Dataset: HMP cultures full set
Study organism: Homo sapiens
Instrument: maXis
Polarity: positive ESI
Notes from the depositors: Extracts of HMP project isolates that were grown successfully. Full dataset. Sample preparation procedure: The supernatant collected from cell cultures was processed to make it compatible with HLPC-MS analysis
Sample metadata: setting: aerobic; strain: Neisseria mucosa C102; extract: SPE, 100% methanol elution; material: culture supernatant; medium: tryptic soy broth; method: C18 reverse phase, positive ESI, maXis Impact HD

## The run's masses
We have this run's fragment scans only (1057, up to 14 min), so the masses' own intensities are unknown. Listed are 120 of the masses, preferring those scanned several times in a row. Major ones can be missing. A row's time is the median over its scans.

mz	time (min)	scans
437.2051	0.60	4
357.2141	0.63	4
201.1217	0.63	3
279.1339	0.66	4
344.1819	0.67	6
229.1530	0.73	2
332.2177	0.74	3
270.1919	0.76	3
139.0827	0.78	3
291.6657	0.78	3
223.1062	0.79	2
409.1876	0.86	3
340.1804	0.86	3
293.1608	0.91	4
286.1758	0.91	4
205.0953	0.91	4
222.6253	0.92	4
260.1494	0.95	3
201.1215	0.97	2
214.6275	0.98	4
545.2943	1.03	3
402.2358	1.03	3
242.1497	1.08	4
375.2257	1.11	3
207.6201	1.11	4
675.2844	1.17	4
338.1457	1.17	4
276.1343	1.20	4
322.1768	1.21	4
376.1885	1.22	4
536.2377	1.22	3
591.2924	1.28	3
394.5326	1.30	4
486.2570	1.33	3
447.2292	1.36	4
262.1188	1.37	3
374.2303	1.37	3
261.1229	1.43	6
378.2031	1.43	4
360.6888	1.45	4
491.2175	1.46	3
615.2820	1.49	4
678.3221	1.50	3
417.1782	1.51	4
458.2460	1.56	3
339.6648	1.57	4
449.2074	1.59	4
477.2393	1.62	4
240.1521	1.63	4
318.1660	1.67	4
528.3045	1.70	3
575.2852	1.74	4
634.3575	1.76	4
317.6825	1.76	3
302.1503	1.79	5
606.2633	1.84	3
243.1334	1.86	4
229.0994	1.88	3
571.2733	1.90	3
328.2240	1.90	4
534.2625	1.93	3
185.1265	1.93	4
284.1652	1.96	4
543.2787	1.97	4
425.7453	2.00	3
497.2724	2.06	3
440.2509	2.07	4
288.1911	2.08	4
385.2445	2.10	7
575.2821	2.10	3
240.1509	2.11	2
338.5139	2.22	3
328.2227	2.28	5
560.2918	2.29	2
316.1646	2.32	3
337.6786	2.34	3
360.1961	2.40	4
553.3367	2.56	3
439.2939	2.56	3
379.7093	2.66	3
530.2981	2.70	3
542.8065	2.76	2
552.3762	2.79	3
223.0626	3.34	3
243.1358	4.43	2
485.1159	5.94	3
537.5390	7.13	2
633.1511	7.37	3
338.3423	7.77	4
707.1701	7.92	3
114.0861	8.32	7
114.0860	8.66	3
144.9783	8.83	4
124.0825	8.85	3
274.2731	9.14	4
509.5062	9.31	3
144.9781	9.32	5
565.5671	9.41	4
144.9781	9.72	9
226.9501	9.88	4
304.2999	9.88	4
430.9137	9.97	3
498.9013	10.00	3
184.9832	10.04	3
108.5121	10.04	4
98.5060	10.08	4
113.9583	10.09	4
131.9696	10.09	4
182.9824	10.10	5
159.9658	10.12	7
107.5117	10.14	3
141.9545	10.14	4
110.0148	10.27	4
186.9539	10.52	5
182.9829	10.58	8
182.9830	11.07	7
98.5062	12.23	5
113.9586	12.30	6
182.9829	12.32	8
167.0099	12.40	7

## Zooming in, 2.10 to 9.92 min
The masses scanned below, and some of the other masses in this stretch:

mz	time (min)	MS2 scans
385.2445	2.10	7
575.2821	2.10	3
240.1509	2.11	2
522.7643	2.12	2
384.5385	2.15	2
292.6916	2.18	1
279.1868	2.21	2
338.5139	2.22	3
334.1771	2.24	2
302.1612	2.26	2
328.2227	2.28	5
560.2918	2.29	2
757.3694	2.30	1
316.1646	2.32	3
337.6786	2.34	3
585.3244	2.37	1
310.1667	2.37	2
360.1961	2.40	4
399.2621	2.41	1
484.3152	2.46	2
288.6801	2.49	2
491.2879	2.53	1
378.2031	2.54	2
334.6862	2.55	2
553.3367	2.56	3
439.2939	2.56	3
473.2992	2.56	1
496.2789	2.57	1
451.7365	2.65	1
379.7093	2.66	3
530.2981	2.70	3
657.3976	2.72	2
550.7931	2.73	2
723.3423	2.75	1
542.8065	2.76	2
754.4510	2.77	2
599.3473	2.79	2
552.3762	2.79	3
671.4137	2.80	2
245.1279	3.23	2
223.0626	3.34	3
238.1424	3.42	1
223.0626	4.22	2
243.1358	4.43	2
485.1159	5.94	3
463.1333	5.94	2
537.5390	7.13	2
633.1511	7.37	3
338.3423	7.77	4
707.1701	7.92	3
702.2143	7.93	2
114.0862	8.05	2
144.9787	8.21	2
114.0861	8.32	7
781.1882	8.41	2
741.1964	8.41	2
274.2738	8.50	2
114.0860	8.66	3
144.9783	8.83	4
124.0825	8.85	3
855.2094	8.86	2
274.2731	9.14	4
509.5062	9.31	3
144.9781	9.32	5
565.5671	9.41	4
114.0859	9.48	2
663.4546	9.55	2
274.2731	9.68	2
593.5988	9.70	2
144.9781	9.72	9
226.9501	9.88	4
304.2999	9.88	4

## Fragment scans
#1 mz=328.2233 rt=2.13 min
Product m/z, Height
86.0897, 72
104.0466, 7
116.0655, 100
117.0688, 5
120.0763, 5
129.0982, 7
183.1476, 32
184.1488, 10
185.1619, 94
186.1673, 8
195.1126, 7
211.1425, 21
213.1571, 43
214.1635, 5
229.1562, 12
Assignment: The ion is C16H30N3O4+. This scan alone may not settle the call. Some main peaks are unassigned, so the spectrum may be mixed.

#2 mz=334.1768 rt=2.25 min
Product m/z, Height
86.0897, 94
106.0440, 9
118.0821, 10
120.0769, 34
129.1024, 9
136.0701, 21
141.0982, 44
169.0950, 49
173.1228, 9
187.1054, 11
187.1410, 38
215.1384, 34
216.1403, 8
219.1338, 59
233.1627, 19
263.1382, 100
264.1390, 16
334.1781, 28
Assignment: Ion C17H24N3O4+, likely [M+H]+ of C17H23N3O4; structure open. This scan alone may not settle the call.
Structure candidates for C17H23N3O4 [M+H]+, most likely first:
  Ala-Pro-Phe, CC(N)C(=O)N1CCCC1C(=O)NC(Cc1ccccc1)C(=O)O: 41%
  none of these: 59%

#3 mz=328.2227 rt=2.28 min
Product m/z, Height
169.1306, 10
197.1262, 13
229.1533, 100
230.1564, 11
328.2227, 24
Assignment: [M+H]+ of C16H29N3O4; a weak lead is Ile-Pro-Val, CCC(C)C(N)C(=O)N1CCCC1C(=O)NC(C(=O)O)C(C)C or something close to it. This scan alone may not settle the call.
Structure candidates for C16H29N3O4 [M+H]+, most likely first:
  Ile-Pro-Val, CCC(C)C(N)C(=O)N1CCCC1C(=O)NC(C(=O)O)C(C)C: 25%
  Leu-Pro-Val, CC(C)CC(N)C(=O)N1CCCC1C(=O)NC(C(=O)O)C(C)C: 11%
  none of these: 64%

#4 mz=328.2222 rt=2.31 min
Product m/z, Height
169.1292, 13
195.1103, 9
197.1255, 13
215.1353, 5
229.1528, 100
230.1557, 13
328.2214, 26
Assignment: [M+H]+ of C16H29N3O4; a weak lead is Ile-Pro-Val, CCC(C)C(N)C(=O)N1CCCC1C(=O)NC(C(=O)O)C(C)C or something close to it. This scan alone may not settle the call.
Structure candidates for C16H29N3O4 [M+H]+, most likely first:
  Ile-Pro-Val, CCC(C)C(N)C(=O)N1CCCC1C(=O)NC(C(=O)O)C(C)C: 25%
  Leu-Pro-Val, CC(C)CC(N)C(=O)N1CCCC1C(=O)NC(C(=O)O)C(C)C: 11%
  none of these: 64%

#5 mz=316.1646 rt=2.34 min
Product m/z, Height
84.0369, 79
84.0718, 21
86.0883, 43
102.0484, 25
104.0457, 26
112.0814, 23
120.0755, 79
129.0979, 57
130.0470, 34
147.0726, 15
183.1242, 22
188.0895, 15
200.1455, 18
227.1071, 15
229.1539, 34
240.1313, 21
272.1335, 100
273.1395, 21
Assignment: No annotation.

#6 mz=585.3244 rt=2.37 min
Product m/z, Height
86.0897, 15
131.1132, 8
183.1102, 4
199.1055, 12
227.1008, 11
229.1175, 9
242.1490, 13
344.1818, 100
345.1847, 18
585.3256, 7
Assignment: Assigned product ions: 344.1818 C15H26N3O6+, 242.1490 C11H20N3O3+. Ion C26H45N6O9+, likely [M+H]+ of C26H44N6O9; structure open.

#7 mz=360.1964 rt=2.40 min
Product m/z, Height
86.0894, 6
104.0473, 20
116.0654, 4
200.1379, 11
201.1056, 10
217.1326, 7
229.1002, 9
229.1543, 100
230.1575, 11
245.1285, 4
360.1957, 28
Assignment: Ion C16H30N3O4S+, likely [M+H]+ of C16H29N3O4S; structure open.
Structure candidates for C16H29N3O4S [M+H]+, most likely first:
  Met-Pro-Ile, CCC(C)C(NC(=O)C1CCCN1C(=O)C(N)CCSC)C(=O)O: 26%
  Met-Pro-Leu, CSCCC(N)C(=O)N1CCCC1C(=O)NC(CC(C)C)C(=O)O: 21%
  none of these: 53%

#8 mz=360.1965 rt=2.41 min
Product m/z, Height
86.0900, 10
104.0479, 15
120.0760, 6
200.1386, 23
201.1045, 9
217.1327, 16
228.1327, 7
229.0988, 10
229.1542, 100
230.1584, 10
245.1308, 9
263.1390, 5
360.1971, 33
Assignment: Fragment formulas: 229.1542 C11H21N2O3+, 200.1386 C9H18N3O2+. Ion C16H30N3O4S+, likely [M+H]+ of C16H29N3O4S; structure open.
Structure candidates for C16H29N3O4S [M+H]+, most likely first:
  Met-Pro-Ile, CCC(C)C(NC(=O)C1CCCN1C(=O)C(N)CCSC)C(=O)O: 26%
  Met-Pro-Leu, CSCCC(N)C(=O)N1CCCC1C(=O)NC(CC(C)C)C(=O)O: 21%
  none of these: 53%

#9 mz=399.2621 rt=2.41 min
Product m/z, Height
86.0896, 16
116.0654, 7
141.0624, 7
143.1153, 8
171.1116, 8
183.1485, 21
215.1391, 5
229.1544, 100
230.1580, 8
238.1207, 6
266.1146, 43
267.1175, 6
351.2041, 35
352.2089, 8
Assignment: Assigned product ions: 351.2041 C17H27N4O4+, 229.1544 C11H21N2O3+, 183.1485 C10H19N2O+, 171.1116 C8H15N2O2+. Ion C19H35N4O5+, likely [M+H]+ of C19H34N4O5; structure open.
Structure candidates for C19H34N4O5 [M+H]+, most likely first:
  CCC(C)C(NC(=O)C1CCCN1C(=O)C(NC(=O)C(C)N)C(C)C)C(=O)O: 10%
  none of these: 90%

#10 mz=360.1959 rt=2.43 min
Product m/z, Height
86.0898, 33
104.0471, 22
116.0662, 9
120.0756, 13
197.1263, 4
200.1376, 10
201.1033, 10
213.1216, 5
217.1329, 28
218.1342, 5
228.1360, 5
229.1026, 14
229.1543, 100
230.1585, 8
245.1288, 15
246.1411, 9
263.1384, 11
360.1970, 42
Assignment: Ion C16H30N3O4S+, likely [M+H]+ of C16H29N3O4S; structure open. This scan alone may not settle the call.
Structure candidates for C16H29N3O4S [M+H]+, most likely first:
  Met-Pro-Ile, CCC(C)C(NC(=O)C1CCCN1C(=O)C(N)CCSC)C(=O)O: 24%
  Met-Pro-Leu, CSCCC(N)C(=O)N1CCCC1C(=O)NC(CC(C)C)C(=O)O: 4%
  CSCCC(N)C(=O)N1CCC(C(=O)NC(C(=O)O)C(C)C)CC1: 3%
  none of these: 69%

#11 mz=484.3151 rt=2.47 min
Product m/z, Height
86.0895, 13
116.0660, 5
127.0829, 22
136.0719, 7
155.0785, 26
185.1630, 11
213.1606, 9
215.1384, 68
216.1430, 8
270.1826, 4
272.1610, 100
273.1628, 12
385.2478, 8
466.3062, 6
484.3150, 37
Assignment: Ion C23H42N5O6+, likely [M+H]+ of C23H41N5O6; structure open. Likely class: Polypeptides.
Structure candidates for C23H41N5O6 [M+H]+, most likely first:
  CC(C)CC(NC(=O)C(N)C(C)C)C(=O)NCC(=O)N1CCCC1C(=O)NC(C(=O)O)C(C)C: 21%
  CCC(C)C(NC(=O)C(N)C(C)C)C(=O)NCC(=O)N1CCCC1C(=O)NC(C(=O)O)C(C)C (in silico): 6%
  CCC(C)C(N)C(=O)NC(C(=O)NCC(=O)N1CCCC1C(=O)NC(C(=O)O)C(C)C)C(C)C (in silico): 3%
  none of these: 70%

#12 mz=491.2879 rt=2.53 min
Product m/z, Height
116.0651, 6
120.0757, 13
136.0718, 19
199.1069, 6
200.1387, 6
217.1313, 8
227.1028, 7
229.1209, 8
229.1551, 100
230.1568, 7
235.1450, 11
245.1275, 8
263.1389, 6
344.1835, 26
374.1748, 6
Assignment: Fragment formulas: 344.1835 C20H26NO4+, 229.1551 C11H21N2O3+. Best ion formula, uncertain: C25H39N4O6+.

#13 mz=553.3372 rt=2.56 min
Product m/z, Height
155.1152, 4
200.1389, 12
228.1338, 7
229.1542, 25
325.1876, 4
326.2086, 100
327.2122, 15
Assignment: [M+H]+ of C26H44N6O7; a weak lead is CCC(C)C(NC(=O)C(N)CC(N)=O)C(=O)N1CCCC1C(=O)N1CCCC1C(=O)NC(CC(C)C)C(=O)O or something close to it. Likely class: Polypeptides. This scan alone may not settle the call.

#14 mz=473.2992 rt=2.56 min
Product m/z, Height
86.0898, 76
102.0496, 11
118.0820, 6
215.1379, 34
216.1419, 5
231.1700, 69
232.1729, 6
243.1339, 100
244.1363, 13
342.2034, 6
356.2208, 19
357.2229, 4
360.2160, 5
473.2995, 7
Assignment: Assigned ions: 243.1339 C11H19N2O4+, 231.1700 C11H23N2O3+, 215.1379 C10H19N2O3+. Ion C22H41N4O7+, likely [M+H]+ of C22H40N4O7; structure open.

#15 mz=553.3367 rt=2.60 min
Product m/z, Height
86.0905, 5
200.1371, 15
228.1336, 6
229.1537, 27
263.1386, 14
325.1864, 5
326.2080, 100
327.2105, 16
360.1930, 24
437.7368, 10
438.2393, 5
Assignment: Assigned product ions: 263.1386 C14H19N2O3+, 229.1537 C11H21N2O3+, 228.1336 C10H18N3O3+. [M+H]+ of C26H44N6O7; a weak lead is CCC(C)C(NC(=O)C(N)CC(N)=O)C(=O)N1CCCC1C(=O)N1CCCC1C(=O)NC(CC(C)C)C(=O)O or something close to it. Likely class: Polypeptides.
Structure candidates for C26H44N6O7 [M+H]+, most likely first:
  CCC(C)C(NC(=O)C(N)CC(N)=O)C(=O)N1CCCC1C(=O)N1CCCC1C(=O)NC(CC(C)C)C(=O)O: 36%
  CCC(C)C(NC(=O)C1CCCN1C(=O)C1CCCN1C(=O)C(NC(=O)C(N)CC(N)=O)C(C)CC)C(=O)O (in silico): 5%
  CC(C)CC(NC(=O)C1CCCN1C(=O)C1CCCN1C(=O)C(NC(=O)C(N)CCC(N)=O)C(C)C)C(=O)O (in silico): 3%
  none of these: 56%

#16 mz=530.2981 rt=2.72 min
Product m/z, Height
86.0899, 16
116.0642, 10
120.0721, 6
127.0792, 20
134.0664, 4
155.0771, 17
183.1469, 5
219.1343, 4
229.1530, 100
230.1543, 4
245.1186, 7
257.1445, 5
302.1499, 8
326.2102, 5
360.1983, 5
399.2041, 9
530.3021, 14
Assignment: Ion C27H40N5O6+, likely [M+H]+ of C27H39N5O6; structure open. Likely class: Polypeptides. This scan alone may not settle the call.
Structure candidates for C27H39N5O6 [M+H]+, most likely first:
  CCC(C)C(NC(=O)C1CCCN1C(=O)C(Cc1ccccc1)NC(=O)C1CCCN1C(=O)CN)C(=O)O: 44%
  CC(C)CC(NC(=O)C1CCCN1C(=O)C(Cc1ccccc1)NC(=O)C1CCCN1C(=O)CN)C(=O)O: 19%
  none of these: 37%

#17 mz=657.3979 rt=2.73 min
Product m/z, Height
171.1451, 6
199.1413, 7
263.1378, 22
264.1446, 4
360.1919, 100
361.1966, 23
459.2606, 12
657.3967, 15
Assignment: Assigned product ions: 360.1919 C19H26N3O4+, 263.1378 C14H19N2O3+. Likely CC(C)C(N)C(=O)NC(C(=O)NC(C(=O)N1CCCC1C(=O)N1CCCC1C(=O)NC(Cc1ccccc1)C(=O)O)C(C)C)C(C)C or a close isomer (C34H52N6O7, [M+H]+). Likely class: Polypeptides.

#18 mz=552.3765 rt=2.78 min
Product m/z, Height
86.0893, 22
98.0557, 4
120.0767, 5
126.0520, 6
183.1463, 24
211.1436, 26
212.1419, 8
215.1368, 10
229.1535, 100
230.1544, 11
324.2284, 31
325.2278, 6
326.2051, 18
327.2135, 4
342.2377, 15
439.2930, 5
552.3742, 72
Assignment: Assigned product ions: 324.2284 C17H30N3O3+, 229.1535 C11H21N2O3+. Ion C28H50N5O6+, likely [M+H]+ of C28H49N5O6; structure open. Likely class: Carboxylic acids and derivatives.
Structure candidates for C28H49N5O6 [M+H]+, most likely first:
  CCC(C)C(N)C(=O)N1CCCC1C(=O)NC(C(=O)N1CCCC1C(=O)NC(C(=O)O)C(C)CC)C(C)CC (in silico): 15%
  CC(C)CC(N)C(=O)N1CCCC1C(=O)NC(CC(C)C)C(=O)N1CCCC1C(=O)NC(CC(C)C)C(=O)O: 5%
  none of these: 80%

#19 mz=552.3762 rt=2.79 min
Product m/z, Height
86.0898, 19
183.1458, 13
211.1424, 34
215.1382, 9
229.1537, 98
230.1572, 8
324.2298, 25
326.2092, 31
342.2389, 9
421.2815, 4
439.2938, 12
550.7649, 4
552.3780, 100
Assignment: Fragment formulas: 439.2938 C27H39N2O3+, 229.1537 C11H21N2O3+, 215.1382 C10H19N2O3+, 211.1424 C11H19N2O2+. Ion C28H50N5O6+, likely [M+H]+ of C28H49N5O6; structure open. Likely class: Carboxylic acids and derivatives.
Structure candidates for C28H49N5O6 [M+H]+, most likely first:
  CCC(C)C(N)C(=O)N1CCCC1C(=O)NC(C(=O)N1CCCC1C(=O)NC(C(=O)O)C(C)CC)C(C)CC (in silico): 15%
  CC(C)CC(N)C(=O)N1CCCC1C(=O)NC(CC(C)C)C(=O)N1CCCC1C(=O)NC(CC(C)C)C(=O)O: 5%
  none of these: 80%

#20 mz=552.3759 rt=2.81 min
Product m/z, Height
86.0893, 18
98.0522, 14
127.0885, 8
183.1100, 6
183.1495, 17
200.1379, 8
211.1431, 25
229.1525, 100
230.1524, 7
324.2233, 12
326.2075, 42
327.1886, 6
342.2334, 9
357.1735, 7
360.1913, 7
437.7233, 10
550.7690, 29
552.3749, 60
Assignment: Peaks explained: 342.2334 C12H32N5O6+, 326.2075 C16H28N3O4+, 324.2233 C12H30N5O5+, 211.1431 C11H19N2O2+, 200.1379 C9H18N3O2+, 183.1495 C10H19N2O+. Best ion formula, uncertain: C28H50N5O6+.
Structure candidates for C28H49N5O6 [M+H]+, most likely first:
  CCC(C)C(N)C(=O)N1CCCC1C(=O)NC(C(=O)N1CCCC1C(=O)NC(C(=O)O)C(C)CC)C(C)CC (in silico): 20%
  none of these: 80%

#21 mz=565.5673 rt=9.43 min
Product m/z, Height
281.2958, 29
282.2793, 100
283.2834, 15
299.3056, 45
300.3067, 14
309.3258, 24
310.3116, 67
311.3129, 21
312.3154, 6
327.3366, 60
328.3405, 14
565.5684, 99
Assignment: Fragment formulas: 327.3366 C20H43N2O+, 310.3116 C20H40NO+, 299.3056 C18H39N2O+, 282.2793 C18H36NO+. Likely N-[2-(hexadecanoylamino)ethyl]octadecanamide, CCCCCCCCCCCCCCCCCC(=O)NCCNC(=O)CCCCCCCCCCCCCCC or a close isomer (C36H72N2O2, [M+H]+).

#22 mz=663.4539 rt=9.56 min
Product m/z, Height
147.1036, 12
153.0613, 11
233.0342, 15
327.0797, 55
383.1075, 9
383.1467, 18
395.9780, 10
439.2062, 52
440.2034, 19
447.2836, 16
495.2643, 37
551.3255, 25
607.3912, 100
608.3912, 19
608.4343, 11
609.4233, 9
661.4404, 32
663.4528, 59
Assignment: Precursor loses C4H8 to 607.3912. Peaks explained: 607.3912 C38H56O4P+, 551.3255 C34H48O4P+, 495.2643 C30H40O4P+. Ion C42H64O4P+, likely [M+H]+ of C42H63O4P; structure open.

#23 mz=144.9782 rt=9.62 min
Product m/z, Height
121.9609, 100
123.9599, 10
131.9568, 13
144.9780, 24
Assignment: Reads as inorganic or metal-containing ion.

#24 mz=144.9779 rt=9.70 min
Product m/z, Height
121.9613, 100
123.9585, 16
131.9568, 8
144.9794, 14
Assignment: Reads as inorganic or metal-containing ion.

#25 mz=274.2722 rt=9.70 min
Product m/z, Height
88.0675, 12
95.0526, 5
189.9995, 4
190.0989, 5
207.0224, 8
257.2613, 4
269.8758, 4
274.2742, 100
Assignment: Best ion formula, uncertain: C16H36NO2+. This scan alone may not settle the call.

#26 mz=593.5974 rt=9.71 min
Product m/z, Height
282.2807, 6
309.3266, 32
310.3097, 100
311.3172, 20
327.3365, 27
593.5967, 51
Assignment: Fragment formulas: 327.3365 C20H43N2O+, 310.3097 C20H40NO+, 309.3266 C20H41N2+. Likely CCCCCCCCCCCCCCCCCC(=O)NCCNC(=O)CCCCCCCCCCCCCCCCC or a close isomer (C38H76N2O2, [M+H]+). Likely class: Fatty Acyls.

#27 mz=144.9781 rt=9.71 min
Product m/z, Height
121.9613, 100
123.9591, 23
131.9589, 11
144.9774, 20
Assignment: Reads as inorganic or metal-containing ion.

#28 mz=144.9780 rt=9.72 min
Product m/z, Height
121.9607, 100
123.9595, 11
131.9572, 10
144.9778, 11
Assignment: Reads as inorganic or metal-containing ion. This scan alone may not settle the call.

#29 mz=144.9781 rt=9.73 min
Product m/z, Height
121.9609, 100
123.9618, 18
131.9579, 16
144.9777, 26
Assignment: Reads as inorganic or metal-containing ion. This scan alone may not settle the call.

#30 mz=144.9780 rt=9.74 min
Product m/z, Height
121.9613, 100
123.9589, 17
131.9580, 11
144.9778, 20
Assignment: Reads as inorganic or metal-containing ion. This scan alone may not settle the call.

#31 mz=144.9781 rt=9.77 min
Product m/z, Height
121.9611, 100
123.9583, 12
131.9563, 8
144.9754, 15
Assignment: Reads as inorganic or metal-containing ion. This scan alone may not settle the call.

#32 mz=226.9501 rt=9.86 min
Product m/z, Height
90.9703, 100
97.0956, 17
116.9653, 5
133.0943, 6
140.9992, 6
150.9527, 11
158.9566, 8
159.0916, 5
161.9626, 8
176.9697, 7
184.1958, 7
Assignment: Reads as salt cluster ion.

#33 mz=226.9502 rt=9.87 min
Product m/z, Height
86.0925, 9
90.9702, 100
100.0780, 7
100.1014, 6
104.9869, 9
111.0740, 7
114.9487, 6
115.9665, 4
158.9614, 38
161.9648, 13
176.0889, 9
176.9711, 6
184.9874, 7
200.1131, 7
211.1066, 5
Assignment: Best ion formula, uncertain: C5H7O4S3+. This scan alone may not settle the call. Some main peaks are unassigned, so the spectrum may be mixed.

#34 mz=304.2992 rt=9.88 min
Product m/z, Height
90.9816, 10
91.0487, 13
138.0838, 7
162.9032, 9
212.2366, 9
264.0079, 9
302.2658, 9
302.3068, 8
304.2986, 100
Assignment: Best ion formula, uncertain: C21H38N+.

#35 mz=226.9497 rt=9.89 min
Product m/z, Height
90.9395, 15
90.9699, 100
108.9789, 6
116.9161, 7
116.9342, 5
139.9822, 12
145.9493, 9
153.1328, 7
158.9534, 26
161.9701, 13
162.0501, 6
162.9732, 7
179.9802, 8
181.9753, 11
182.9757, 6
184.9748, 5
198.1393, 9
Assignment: Best ion formula, uncertain: C5H7O4S3+. This scan alone may not settle the call. Some main peaks are unassigned, so the spectrum may be mixed.

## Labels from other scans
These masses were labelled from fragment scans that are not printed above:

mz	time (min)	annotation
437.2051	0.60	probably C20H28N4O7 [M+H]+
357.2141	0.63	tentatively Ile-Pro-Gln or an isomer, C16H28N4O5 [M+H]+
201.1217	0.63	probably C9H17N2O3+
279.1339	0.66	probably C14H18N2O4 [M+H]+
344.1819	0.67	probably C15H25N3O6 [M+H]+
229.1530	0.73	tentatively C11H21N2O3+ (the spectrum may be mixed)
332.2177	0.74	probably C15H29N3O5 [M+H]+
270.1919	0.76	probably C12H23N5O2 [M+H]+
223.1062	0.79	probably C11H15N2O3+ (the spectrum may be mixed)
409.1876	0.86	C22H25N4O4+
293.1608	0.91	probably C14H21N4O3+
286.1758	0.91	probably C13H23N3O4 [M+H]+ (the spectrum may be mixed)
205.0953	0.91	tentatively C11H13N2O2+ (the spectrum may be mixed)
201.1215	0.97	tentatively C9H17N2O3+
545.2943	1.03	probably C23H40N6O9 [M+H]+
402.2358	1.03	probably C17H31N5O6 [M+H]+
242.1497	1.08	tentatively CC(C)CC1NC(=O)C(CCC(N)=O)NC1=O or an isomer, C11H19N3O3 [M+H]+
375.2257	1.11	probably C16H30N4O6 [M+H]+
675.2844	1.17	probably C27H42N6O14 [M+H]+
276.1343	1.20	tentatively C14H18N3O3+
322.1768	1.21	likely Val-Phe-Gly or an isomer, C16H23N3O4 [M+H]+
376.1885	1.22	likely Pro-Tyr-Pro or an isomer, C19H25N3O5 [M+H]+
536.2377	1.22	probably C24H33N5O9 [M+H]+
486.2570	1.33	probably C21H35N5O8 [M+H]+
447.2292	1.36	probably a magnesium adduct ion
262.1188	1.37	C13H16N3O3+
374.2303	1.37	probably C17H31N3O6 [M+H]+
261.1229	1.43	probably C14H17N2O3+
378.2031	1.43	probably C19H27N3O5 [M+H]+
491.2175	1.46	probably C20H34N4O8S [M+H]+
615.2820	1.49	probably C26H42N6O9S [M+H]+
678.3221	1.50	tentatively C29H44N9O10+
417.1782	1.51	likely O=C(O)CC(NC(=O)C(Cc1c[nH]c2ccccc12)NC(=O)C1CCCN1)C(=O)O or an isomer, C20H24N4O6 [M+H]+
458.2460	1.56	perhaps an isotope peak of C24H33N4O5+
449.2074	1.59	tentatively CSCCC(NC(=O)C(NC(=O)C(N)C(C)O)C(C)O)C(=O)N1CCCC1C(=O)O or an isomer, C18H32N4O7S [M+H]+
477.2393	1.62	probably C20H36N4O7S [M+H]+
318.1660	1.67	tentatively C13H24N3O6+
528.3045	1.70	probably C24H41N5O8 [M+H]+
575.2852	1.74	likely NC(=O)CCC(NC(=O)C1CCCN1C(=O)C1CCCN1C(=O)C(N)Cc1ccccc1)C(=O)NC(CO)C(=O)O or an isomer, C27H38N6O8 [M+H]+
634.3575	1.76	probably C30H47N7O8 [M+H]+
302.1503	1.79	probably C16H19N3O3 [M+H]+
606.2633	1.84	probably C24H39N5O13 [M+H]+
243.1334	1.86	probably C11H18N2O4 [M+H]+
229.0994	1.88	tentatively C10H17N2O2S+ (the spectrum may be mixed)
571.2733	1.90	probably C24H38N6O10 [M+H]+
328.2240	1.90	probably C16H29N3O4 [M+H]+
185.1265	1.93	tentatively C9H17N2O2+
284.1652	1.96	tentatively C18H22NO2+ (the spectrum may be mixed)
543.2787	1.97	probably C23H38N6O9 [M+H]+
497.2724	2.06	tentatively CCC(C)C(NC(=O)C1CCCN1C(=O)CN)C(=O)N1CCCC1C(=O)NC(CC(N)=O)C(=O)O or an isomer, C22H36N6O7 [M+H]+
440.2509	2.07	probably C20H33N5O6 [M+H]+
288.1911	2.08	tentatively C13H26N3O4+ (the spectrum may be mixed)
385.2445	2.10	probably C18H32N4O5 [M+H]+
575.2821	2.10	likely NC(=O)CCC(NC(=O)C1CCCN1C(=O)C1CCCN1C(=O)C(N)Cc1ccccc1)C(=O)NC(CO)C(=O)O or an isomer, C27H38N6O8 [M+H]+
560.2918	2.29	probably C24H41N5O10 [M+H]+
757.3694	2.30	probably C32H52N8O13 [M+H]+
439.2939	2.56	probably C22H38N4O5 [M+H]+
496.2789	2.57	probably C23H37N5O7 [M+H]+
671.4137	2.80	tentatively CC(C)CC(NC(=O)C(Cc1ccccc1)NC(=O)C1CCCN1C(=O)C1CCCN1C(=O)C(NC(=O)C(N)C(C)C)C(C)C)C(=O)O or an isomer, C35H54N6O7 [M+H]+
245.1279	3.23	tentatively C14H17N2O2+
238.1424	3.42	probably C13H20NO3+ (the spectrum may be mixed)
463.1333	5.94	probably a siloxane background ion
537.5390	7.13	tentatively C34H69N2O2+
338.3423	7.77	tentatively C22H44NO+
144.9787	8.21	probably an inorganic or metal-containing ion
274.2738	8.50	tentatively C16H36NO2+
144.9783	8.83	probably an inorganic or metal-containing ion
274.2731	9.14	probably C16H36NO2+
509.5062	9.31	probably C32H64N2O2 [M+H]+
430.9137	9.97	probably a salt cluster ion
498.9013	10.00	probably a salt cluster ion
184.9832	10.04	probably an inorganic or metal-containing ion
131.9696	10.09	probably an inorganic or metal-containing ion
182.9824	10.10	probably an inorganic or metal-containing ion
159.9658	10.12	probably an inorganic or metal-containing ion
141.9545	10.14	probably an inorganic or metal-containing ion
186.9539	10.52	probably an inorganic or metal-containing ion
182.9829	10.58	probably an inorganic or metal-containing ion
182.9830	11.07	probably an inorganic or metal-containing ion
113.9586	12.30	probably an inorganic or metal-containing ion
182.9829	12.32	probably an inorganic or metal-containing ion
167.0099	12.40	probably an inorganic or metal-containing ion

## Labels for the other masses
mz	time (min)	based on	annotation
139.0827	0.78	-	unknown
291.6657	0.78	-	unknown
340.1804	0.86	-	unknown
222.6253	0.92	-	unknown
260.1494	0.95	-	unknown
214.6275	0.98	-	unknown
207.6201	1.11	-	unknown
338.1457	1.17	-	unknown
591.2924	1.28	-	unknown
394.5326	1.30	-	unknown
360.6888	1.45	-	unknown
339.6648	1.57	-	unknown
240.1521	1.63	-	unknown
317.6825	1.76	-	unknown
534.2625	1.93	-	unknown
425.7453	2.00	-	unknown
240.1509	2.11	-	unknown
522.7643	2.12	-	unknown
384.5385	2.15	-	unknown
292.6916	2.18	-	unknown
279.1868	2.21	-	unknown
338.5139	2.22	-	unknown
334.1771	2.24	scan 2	probably C17H23N3O4 [M+H]+
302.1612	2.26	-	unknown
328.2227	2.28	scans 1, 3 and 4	tentatively Ile-Pro-Val or an isomer, C16H29N3O4 [M+H]+
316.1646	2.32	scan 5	unknown
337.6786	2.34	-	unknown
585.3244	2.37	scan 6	probably C26H44N6O9 [M+H]+
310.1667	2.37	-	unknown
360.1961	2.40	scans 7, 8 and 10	probably C16H29N3O4S [M+H]+
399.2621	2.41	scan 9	probably C19H34N4O5 [M+H]+
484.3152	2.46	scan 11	probably C23H41N5O6 [M+H]+
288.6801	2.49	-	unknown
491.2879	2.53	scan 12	tentatively C25H39N4O6+
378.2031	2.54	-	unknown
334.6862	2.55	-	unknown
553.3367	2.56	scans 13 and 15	tentatively CCC(C)C(NC(=O)C(N)CC(N)=O)C(=O)N1CCCC1C(=O)N1CCCC1C(=O)NC(CC(C)C)C(=O)O or an isomer, C26H44N6O7 [M+H]+
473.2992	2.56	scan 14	probably C22H40N4O7 [M+H]+
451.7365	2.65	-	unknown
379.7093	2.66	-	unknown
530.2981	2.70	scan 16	probably C27H39N5O6 [M+H]+
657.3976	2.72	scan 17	likely CC(C)C(N)C(=O)NC(C(=O)NC(C(=O)N1CCCC1C(=O)N1CCCC1C(=O)NC(Cc1ccccc1)C(=O)O)C(C)C)C(C)C or an isomer, C34H52N6O7 [M+H]+
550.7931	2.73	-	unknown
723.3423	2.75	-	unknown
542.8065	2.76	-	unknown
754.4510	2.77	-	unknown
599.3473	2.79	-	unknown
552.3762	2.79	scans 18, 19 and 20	probably C28H49N5O6 [M+H]+
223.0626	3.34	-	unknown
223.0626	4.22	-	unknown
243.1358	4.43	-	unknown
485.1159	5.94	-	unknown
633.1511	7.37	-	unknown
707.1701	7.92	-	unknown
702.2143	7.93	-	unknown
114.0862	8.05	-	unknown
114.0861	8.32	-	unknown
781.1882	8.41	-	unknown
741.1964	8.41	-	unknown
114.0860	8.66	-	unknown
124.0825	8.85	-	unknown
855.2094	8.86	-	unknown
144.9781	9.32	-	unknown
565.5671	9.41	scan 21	likely N-[2-(hexadecanoylamino)ethyl]octadecanamide or an isomer, C36H72N2O2 [M+H]+, usually a lab contaminant
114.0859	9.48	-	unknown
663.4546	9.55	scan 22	probably C42H63O4P [M+H]+
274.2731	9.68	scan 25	tentatively C16H36NO2+
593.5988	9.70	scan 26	likely CCCCCCCCCCCCCCCCCC(=O)NCCNC(=O)CCCCCCCCCCCCCCCCC or an isomer, C38H76N2O2 [M+H]+, usually a lab contaminant
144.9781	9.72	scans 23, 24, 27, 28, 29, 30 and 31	probably an inorganic or metal-containing ion
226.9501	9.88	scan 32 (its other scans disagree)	probably a salt cluster ion
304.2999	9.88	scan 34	tentatively C21H38N+
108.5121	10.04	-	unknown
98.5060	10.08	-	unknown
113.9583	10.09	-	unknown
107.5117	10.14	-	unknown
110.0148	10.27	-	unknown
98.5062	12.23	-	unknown